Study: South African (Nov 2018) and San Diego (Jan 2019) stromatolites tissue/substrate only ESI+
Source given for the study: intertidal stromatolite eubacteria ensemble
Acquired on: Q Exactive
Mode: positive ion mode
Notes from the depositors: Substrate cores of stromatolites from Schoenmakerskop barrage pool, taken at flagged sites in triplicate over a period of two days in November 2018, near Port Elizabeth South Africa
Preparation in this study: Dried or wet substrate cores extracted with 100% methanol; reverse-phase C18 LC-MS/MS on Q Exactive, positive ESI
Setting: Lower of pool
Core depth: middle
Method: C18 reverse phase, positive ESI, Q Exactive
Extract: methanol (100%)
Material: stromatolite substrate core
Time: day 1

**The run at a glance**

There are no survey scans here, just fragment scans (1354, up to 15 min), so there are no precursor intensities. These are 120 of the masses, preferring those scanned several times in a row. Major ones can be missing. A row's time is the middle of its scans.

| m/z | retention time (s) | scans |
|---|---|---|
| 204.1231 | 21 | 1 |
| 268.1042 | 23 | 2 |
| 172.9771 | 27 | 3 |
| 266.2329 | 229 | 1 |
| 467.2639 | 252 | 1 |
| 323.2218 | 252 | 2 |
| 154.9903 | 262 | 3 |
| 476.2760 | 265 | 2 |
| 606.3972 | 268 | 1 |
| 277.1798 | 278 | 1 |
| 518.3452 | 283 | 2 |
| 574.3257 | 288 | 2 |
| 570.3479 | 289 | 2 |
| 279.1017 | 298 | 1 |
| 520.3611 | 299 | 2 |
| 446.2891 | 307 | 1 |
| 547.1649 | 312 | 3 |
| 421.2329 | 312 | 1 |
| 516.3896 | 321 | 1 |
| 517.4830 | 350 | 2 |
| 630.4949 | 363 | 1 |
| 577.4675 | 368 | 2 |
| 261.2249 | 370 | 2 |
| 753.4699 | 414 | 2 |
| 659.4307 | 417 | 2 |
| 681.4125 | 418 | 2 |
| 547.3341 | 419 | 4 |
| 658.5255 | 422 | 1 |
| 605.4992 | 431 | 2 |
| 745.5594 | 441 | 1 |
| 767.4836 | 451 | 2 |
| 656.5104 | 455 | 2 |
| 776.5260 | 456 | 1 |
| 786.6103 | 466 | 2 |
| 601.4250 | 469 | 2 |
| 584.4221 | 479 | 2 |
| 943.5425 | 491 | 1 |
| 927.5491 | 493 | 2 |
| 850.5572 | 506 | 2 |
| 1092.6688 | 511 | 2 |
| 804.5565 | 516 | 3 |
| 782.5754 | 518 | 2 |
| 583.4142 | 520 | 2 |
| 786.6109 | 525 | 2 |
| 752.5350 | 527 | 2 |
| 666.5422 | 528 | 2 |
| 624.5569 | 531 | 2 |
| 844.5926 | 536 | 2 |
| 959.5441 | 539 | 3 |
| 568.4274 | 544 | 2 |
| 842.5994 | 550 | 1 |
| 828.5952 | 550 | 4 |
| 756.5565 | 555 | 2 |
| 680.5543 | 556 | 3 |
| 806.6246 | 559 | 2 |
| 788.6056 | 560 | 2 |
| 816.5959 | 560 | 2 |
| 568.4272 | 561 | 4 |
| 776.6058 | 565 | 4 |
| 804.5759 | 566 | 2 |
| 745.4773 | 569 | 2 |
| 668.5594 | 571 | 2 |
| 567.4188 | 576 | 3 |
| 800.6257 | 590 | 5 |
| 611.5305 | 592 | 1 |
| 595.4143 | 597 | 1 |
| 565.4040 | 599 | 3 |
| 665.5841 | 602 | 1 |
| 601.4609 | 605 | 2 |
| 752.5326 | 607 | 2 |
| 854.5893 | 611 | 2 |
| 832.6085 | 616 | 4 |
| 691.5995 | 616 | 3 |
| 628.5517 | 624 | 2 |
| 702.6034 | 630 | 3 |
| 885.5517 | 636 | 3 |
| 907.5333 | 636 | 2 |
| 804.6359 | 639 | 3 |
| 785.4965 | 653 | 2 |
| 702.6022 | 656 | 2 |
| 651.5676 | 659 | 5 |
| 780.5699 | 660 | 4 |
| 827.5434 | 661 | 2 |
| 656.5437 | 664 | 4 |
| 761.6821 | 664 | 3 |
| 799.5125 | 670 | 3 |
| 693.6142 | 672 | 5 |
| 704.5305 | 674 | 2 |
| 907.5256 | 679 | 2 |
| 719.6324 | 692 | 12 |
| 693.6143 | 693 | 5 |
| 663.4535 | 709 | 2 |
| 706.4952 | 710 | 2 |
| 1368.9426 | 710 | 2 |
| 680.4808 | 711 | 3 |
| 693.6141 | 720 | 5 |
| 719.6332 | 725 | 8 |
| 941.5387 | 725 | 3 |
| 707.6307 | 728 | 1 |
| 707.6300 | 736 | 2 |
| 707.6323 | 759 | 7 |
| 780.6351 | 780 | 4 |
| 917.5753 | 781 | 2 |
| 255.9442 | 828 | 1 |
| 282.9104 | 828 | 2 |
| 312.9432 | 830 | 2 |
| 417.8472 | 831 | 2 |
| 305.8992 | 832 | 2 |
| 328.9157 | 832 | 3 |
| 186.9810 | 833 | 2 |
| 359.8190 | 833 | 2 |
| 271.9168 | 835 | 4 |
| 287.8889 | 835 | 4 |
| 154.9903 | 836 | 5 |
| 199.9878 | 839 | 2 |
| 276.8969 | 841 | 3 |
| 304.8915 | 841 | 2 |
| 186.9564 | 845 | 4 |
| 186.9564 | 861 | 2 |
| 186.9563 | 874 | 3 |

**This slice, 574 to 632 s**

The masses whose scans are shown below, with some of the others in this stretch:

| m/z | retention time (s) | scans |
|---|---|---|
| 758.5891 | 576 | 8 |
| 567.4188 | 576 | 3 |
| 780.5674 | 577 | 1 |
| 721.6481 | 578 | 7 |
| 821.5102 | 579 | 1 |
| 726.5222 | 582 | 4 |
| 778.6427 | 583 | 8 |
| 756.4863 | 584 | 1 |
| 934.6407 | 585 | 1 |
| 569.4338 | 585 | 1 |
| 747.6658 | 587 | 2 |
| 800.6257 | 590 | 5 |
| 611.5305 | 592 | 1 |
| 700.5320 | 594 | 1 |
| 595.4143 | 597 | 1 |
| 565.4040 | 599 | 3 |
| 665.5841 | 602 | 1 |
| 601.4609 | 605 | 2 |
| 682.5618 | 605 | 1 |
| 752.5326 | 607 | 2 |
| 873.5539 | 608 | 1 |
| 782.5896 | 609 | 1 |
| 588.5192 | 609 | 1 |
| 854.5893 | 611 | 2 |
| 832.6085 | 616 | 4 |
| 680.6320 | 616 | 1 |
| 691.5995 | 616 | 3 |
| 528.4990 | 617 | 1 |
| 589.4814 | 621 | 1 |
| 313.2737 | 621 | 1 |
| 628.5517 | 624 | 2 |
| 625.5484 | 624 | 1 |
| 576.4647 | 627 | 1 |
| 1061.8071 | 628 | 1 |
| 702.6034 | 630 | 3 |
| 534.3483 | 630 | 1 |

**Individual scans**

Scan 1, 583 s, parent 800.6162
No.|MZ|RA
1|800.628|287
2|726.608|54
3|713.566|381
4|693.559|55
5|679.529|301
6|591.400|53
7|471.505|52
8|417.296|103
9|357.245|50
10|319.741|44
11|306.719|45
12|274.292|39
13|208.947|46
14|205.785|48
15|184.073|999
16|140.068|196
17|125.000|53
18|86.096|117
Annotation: The ion is best explained as C45H87NO8P+.
Peak formulas, by exact mass: 693.559 C42H78O5P+; 679.529 C37H76O8P+; 591.400 C31H60O8P+; 208.947 C4H2O8P+; 184.073 C5H15NO4P+; 125.000 C2H6O4P+; 86.096 C5H12N+

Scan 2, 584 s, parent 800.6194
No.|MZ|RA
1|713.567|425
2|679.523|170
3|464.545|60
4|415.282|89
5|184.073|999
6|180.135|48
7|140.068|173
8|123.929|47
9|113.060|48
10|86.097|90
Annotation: Formula only (level 4): ion C45H87NO8P+; adduct uncertain.
Peak formulas, by exact mass: 679.523 C37H76O8P+; 184.073 C5H15NO4P+; 113.060 C6H9O2+; 86.097 C5H12N+

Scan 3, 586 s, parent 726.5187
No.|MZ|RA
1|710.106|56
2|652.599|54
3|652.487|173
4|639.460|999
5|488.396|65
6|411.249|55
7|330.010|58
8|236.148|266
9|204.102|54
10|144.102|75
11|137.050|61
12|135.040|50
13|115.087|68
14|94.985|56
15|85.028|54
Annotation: Small ions: 115.087 C5H11N2O+, 85.028 C4H5O2+.

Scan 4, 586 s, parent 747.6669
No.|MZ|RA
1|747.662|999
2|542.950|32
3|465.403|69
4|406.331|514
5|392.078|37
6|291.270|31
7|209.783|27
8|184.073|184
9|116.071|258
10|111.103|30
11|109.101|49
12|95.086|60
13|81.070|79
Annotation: Small ions: 116.071 C5H10NO2+, 109.101 C8H13+, 95.086 C7H11+, 81.070 C6H9+.

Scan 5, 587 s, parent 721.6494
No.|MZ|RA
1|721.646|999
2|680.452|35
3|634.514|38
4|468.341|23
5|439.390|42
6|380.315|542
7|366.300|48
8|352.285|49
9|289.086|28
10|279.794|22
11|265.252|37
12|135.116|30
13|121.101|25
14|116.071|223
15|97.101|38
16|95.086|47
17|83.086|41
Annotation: Small ions: 135.116 C10H15+, 116.071 C5H10NO2+, 97.101 C7H13+, 95.086 C7H11+, 83.086 C6H11+.

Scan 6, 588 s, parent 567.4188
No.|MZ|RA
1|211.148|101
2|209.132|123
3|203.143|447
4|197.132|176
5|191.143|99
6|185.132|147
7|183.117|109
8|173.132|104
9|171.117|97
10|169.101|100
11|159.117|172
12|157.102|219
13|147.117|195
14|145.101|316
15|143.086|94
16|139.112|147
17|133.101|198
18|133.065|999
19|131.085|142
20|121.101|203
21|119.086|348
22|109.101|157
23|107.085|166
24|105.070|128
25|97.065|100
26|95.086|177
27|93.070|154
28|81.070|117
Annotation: Ion C40H55O2+, likely [M+H]+ of C40H54O2; structure open. Likely class: Prenol lipids.
Ranked candidates for C40H54O2 [M+H]+: 3'-Hydroxyechinenone, CC(C=CC=C(C)C=CC1=C(C)CC(O)CC1(C)C)=CC=CC=C(C)C=CC=C(C)C=CC1=C(C)C(=O)CCC1(C)C: 17%; 4'-hydroxyechinenone, CC(C=CC=C(C)C=CC1=C(C)C(=O)CCC1(C)C)=CC=CC=C(C)C=CC=C(C)C=CC1=C(C)C(O)CCC1(C)C: 10%; CC(C=CC=C(C)C=CC1=C(C)C(=O)CCC1(C)C)=CC=CC=C(C)C=CC=C(C)C=CC1=C(C)CCC(O)C1(C)C: 4%; something else: 69%
Peak formulas, by exact mass: 211.148 C16H19+; 209.132 C16H17+; 203.143 C14H19O+; 197.132 C15H17+; 191.143 C13H19O+; 185.132 C14H17+; 183.117 C14H15+; 173.132 C13H17+; 171.117 C13H15+; 169.101 C13H13+; 159.117 C12H15+; 157.102 C12H13+; 147.117 C11H15+; 145.101 C11H13+; 143.086 C11H11+; 139.112 C9H15O+; 133.101 C10H13+; 133.065 C9H9O+; 131.085 C10H11+; 121.101 C9H13+; 119.086 C9H11+; 109.101 C8H13+; 107.085 C8H11+; 105.070 C8H9+; 97.065 C6H9O+; 95.086 C7H11+; 93.070 C7H9+; 81.070 C6H9+

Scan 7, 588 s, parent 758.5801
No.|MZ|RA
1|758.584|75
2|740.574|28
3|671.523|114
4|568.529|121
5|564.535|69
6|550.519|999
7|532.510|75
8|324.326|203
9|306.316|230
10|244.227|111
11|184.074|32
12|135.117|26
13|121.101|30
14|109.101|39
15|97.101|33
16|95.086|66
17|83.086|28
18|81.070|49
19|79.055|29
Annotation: Formula candidates: C42H80NO10+ 0.34. Small ions: 95.086 C7H11+.

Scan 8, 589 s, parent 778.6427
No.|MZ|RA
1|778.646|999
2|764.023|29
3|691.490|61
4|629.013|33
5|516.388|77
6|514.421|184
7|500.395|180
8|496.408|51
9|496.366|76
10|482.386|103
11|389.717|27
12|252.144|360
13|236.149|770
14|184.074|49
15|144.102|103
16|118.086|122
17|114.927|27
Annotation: Small ions: 144.102 C7H14NO2+, 118.086 C5H12NO2+.

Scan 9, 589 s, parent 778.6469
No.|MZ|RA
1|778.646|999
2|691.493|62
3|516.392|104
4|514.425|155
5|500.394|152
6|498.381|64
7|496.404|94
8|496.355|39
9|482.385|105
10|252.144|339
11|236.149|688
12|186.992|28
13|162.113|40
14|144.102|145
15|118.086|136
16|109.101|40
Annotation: Small ions: 162.113 C7H16NO3+, 118.086 C5H12NO2+, 109.101 C8H13+.

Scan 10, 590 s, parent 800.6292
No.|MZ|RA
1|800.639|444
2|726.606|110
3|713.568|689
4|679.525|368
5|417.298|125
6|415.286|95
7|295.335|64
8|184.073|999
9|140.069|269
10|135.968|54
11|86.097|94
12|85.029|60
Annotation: Small ions: 86.097 C5H12N+, 85.029 C4H5O2+.

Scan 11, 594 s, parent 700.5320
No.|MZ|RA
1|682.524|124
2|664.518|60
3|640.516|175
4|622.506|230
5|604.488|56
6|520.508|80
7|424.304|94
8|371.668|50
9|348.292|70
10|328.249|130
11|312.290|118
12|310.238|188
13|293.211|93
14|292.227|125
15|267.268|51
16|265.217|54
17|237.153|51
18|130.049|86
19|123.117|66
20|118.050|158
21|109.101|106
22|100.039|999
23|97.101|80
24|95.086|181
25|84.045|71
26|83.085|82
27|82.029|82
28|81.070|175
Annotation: Ion C39H74NO9+, likely [M+H]+ of C39H73NO9; structure open.
Peak formulas, by exact mass: 682.524 C39H72NO8+; 664.518 C39H70NO7+; 640.516 C37H70NO7+; 622.506 C37H68NO6+; 520.508 C34H66NO2+; 424.304 C24H42NO5+; 348.292 C22H38NO2+; 328.249 C18H34NO4+; 312.290 C19H38NO2+; 310.238 C18H32NO3+; 293.211 C18H29O3+; 292.227 C18H30NO2+; 267.268 C18H35O+; 265.217 C17H29O2+; 130.049 C5H8NO3+; 123.117 C9H15+; 118.050 C4H8NO3+; 109.101 C8H13+; 100.039 C4H6NO2+; 97.101 C7H13+; 95.086 C7H11+; 84.045 C4H6NO+; 83.085 C6H11+; 82.029 C4H4NO+; 81.070 C6H9+

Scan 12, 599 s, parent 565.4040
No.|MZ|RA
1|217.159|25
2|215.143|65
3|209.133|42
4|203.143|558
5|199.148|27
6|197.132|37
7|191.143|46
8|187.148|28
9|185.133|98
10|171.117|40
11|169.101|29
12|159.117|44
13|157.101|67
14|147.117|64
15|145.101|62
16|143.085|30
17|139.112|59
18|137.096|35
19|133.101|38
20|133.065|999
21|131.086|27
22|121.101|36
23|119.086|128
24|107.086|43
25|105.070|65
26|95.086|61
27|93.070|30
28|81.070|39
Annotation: [M+H]+, C40H52O2, CC(C=CC=C(C)C=CC1=C(C)C(=O)CCC1(C)C)=CC=CC=C(C)C=CC=C(C)C=CC1=C(C)C(=O)CCC1(C)C, Canthaxanthin (Euglenanone) [level 2]. Compound class: Lipids and lipid-like molecules / Prenol lipids.
Peak formulas, by exact mass: 215.143 C15H19O+; 209.133 C16H17+; 203.143 C14H19O+; 199.148 C15H19+; 197.132 C15H17+; 191.143 C13H19O+; 187.148 C14H19+; 185.133 C14H17+; 171.117 C13H15+; 169.101 C13H13+; 159.117 C12H15+; 157.101 C12H13+; 147.117 C11H15+; 145.101 C11H13+; 143.085 C11H11+; 139.112 C9H15O+; 137.096 C9H13O+; 133.101 C10H13+; 133.065 C9H9O+; 131.086 C10H11+; 121.101 C9H13+; 119.086 C9H11+; 107.086 C8H11+; 105.070 C8H9+; 95.086 C7H11+; 93.070 C7H9+; 81.070 C6H9+

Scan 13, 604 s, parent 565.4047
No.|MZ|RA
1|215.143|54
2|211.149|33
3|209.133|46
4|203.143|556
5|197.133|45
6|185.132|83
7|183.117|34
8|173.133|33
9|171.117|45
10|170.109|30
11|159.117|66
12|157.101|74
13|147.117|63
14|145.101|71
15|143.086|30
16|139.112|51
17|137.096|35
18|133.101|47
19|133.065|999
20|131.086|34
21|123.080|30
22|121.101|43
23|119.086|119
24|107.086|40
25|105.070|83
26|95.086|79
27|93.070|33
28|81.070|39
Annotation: C40H52O2, seen as [M+H]+. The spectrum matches Canthaxanthin (Euglenanone), CC(C=CC=C(C)C=CC1=C(C)C(=O)CCC1(C)C)=CC=CC=C(C)C=CC=C(C)C=CC1=C(C)C(=O)CCC1(C)C (MSI level 2). Class: Lipids and lipid-like molecules > Prenol lipids.
Peak formulas, by exact mass: 215.143 C15H19O+; 211.149 C16H19+; 209.133 C16H17+; 203.143 C14H19O+; 197.133 C15H17+; 185.132 C14H17+; 183.117 C14H15+; 173.133 C13H17+; 171.117 C13H15+; 159.117 C12H15+; 157.101 C12H13+; 147.117 C11H15+; 145.101 C11H13+; 143.086 C11H11+; 139.112 C9H15O+; 137.096 C9H13O+; 133.101 C10H13+; 133.065 C9H9O+; 131.086 C10H11+; 123.080 C8H11O+; 121.101 C9H13+; 119.086 C9H11+; 107.086 C8H11+; 105.070 C8H9+; 95.086 C7H11+; 93.070 C7H9+; 81.070 C6H9+

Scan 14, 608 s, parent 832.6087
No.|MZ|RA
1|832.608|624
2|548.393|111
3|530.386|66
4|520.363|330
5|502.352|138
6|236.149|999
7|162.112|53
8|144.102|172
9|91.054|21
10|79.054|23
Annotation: DGTS 42:10, C52H81NO7, [M+H]+; DGTS or DGTA betaine lipid by its class-specific fragments.
Peak formulas, by exact mass: 832.608 C52H82NO7+ (precursor); 548.393 C32H54NO6+; 530.386 C32H52NO5+; 520.363 C30H50NO6+; 502.352 C30H48NO5+; 236.149 C10H22NO5+; 162.112 C7H16NO3+; 144.102 C7H14NO2+

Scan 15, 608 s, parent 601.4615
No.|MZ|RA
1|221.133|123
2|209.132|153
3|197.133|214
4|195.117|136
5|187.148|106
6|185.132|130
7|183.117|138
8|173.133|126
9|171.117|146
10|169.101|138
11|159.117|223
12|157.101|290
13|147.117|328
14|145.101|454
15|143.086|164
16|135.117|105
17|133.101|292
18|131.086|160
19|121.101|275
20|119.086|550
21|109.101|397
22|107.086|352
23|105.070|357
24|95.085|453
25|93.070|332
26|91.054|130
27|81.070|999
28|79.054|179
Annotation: Level 4: C41H60O3 | [M+H]+.
Peak formulas, by exact mass: 221.133 C17H17+; 209.132 C16H17+; 197.133 C15H17+; 195.117 C15H15+; 187.148 C14H19+; 185.132 C14H17+; 183.117 C14H15+; 173.133 C13H17+; 171.117 C13H15+; 169.101 C13H13+; 159.117 C12H15+; 157.101 C12H13+; 147.117 C11H15+; 145.101 C11H13+; 143.086 C11H11+; 135.117 C10H15+; 133.101 C10H13+; 131.086 C10H11+; 121.101 C9H13+; 119.086 C9H11+; 109.101 C8H13+; 107.086 C8H11+; 105.070 C8H9+; 95.085 C7H11+; 93.070 C7H9+; 91.054 C7H7+; 81.070 C6H9+; 79.054 C6H7+

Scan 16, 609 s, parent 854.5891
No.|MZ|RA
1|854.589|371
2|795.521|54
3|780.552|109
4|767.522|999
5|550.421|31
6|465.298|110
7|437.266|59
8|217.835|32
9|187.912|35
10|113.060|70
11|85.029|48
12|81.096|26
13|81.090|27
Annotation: Appears at about the same time as scan 14, and together they fit one molecule, C52H81NO7, as [M+H]+ there and [M+Na]+ here. So this ion is probably C52H81NNaO7+.
Peak formulas, by exact mass: 854.589 C52H81NNaO7+ (precursor); 795.521 C49H72NaO7+; 113.060 C6H9O2+; 85.029 C4H5O2+

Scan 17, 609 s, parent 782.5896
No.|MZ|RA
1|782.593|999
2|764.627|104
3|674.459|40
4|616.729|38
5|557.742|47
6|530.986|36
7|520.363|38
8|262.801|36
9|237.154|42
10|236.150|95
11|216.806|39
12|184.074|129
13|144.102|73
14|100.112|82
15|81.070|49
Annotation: Lipid: DGTS 38:7 (C48H79NO7, [M+H]+).
Peak formulas, by exact mass: 782.593 C48H80NO7+ (precursor); 520.363 C30H50NO6+; 236.150 C10H22NO5+; 144.102 C7H14NO2+; 100.112 C6H14N+; 81.070 C6H9+

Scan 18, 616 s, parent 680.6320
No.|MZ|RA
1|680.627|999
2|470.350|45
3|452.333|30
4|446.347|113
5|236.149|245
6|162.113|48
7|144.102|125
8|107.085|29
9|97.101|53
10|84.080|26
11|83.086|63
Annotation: Small ions: 162.113 C7H16NO3+, 97.101 C7H13+, 84.080 C5H10N+, 83.086 C6H11+.

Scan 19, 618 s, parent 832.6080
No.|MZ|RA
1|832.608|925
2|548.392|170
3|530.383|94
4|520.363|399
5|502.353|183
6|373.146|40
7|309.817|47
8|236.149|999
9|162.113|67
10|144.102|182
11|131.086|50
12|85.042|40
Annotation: Level 3: DGTS 42:10 | C52H81NO7 | [M+H]+. Only the total of carbons and double bonds is known.
Peak formulas, by exact mass: 832.608 C52H82NO7+ (precursor); 548.392 C32H54NO6+; 530.383 C32H52NO5+; 520.363 C30H50NO6+; 502.353 C30H48NO5+; 236.149 C10H22NO5+; 162.113 C7H16NO3+; 144.102 C7H14NO2+; 131.086 C10H11+

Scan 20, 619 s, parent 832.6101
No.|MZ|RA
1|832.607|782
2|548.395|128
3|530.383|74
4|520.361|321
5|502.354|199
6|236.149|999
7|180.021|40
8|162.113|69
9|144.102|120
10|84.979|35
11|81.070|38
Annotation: DGTS 42:10, C52H81NO7, [M+H]+; DGTS or DGTA betaine lipid by its class-specific fragments. Sum composition; the individual chains are not resolved.
Peak formulas, by exact mass: 832.607 C52H82NO7+ (precursor); 548.395 C32H54NO6+; 530.383 C32H52NO5+; 520.361 C30H50NO6+; 502.354 C30H48NO5+; 236.149 C10H22NO5+; 162.113 C7H16NO3+; 144.102 C7H14NO2+

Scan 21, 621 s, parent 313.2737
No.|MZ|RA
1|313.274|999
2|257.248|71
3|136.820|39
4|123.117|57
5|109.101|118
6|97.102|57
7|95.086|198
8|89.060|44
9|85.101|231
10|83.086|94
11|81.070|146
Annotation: Likely the lipid MG 16:0 (C19H38O4, [M+H-H2O]+).
Peak formulas, by exact mass: 313.274 C19H37O3+ (precursor); 257.248 C16H33O2+; 123.117 C9H15+; 109.101 C8H13+; 97.102 C7H13+; 95.086 C7H11+; 85.101 C6H13+; 83.086 C6H11+; 81.070 C6H9+

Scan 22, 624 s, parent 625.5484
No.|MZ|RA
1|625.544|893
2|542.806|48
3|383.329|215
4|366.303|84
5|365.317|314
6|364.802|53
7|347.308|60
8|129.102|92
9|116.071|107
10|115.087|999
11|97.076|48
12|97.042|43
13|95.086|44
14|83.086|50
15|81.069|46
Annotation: Tentative: NAOrn with 2 chains, 32:0 in total (C37H72N2O5, [M+H]+).
Peak formulas, by exact mass: 625.544 C37H73N2O5+ (precursor); 383.329 C22H43N2O3+; 365.317 C22H41N2O2+; 116.071 C5H10NO2+; 115.087 C5H11N2O+

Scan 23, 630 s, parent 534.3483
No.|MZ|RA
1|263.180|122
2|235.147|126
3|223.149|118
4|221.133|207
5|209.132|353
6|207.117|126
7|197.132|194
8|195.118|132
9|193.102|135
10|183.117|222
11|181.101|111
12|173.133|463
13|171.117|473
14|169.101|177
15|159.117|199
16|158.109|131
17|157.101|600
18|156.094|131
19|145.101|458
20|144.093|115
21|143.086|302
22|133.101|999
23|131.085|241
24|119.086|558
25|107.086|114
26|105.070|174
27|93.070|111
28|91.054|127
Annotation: Small ions: 173.133 C13H17+, 171.117 C13H15+, 169.101 C13H13+, 159.117 C12H15+, 157.101 C12H13+, 145.101 C11H13+, 143.086 C11H11+, 133.101 C10H13+, 131.085 C10H11+, 119.086 C9H11+, 107.086 C8H11+, 105.070 C8H9+, 93.070 C7H9+, 91.054 C7H7+.

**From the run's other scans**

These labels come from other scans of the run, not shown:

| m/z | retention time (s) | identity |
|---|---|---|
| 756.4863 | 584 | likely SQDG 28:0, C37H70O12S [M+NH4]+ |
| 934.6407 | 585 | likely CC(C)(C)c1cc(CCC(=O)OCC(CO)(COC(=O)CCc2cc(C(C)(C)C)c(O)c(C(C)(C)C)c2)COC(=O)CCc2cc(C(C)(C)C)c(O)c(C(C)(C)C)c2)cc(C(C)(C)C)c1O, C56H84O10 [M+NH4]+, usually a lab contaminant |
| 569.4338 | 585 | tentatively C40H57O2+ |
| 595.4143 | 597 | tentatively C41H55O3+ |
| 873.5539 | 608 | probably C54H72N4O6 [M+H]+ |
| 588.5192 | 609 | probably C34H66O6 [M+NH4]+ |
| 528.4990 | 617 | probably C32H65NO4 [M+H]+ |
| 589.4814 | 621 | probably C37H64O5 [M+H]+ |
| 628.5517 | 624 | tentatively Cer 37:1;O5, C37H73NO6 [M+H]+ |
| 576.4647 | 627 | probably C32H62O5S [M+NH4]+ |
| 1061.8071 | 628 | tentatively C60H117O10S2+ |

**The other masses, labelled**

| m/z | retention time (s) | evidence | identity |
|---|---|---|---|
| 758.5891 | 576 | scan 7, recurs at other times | unknown (perhaps background, or a peak's tail) |
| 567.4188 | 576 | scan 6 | probably C40H54O2 [M+H]+ |
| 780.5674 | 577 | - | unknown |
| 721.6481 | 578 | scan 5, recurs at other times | unknown (perhaps background, or a peak's tail) |
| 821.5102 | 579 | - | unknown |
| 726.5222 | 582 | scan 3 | unknown |
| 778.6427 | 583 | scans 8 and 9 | unknown |
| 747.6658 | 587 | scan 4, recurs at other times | unknown (perhaps background, or a peak's tail) |
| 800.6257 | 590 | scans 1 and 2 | C45H87NO8P+ |
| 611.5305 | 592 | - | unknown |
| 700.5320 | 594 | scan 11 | probably C39H73NO9 [M+H]+ |
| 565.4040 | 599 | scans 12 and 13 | putatively Canthaxanthin (Euglenanone), C40H52O2 [M+H]+ |
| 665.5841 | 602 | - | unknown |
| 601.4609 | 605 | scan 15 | probably C41H60O3 [M+H]+ |
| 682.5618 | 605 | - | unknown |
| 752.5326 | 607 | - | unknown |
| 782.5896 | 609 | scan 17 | DGTS 38:7, C48H79NO7 [M+H]+ |
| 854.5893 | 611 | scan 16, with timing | probably [M+Na]+ of the molecule that gives 832.6085 (DGTS 42:10) |
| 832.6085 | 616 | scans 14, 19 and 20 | DGTS 42:10, C52H81NO7 [M+H]+ |
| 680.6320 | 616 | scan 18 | unknown |
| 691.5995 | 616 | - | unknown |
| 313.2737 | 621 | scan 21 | likely MG 16:0, C19H38O4 [M+H-H2O]+ |
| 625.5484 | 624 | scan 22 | tentatively NAOrn with 2 chains, 32:0 in total or an isomer, C37H72N2O5 [M+H]+ |
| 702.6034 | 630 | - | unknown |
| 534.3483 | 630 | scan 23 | unknown |

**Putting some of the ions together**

- At 616 s, 2 masses probably come from one molecule, DGTS 42:10 (C52H81NO7): 832.6085 [M+H]+ and 854.5893 [M+Na]+.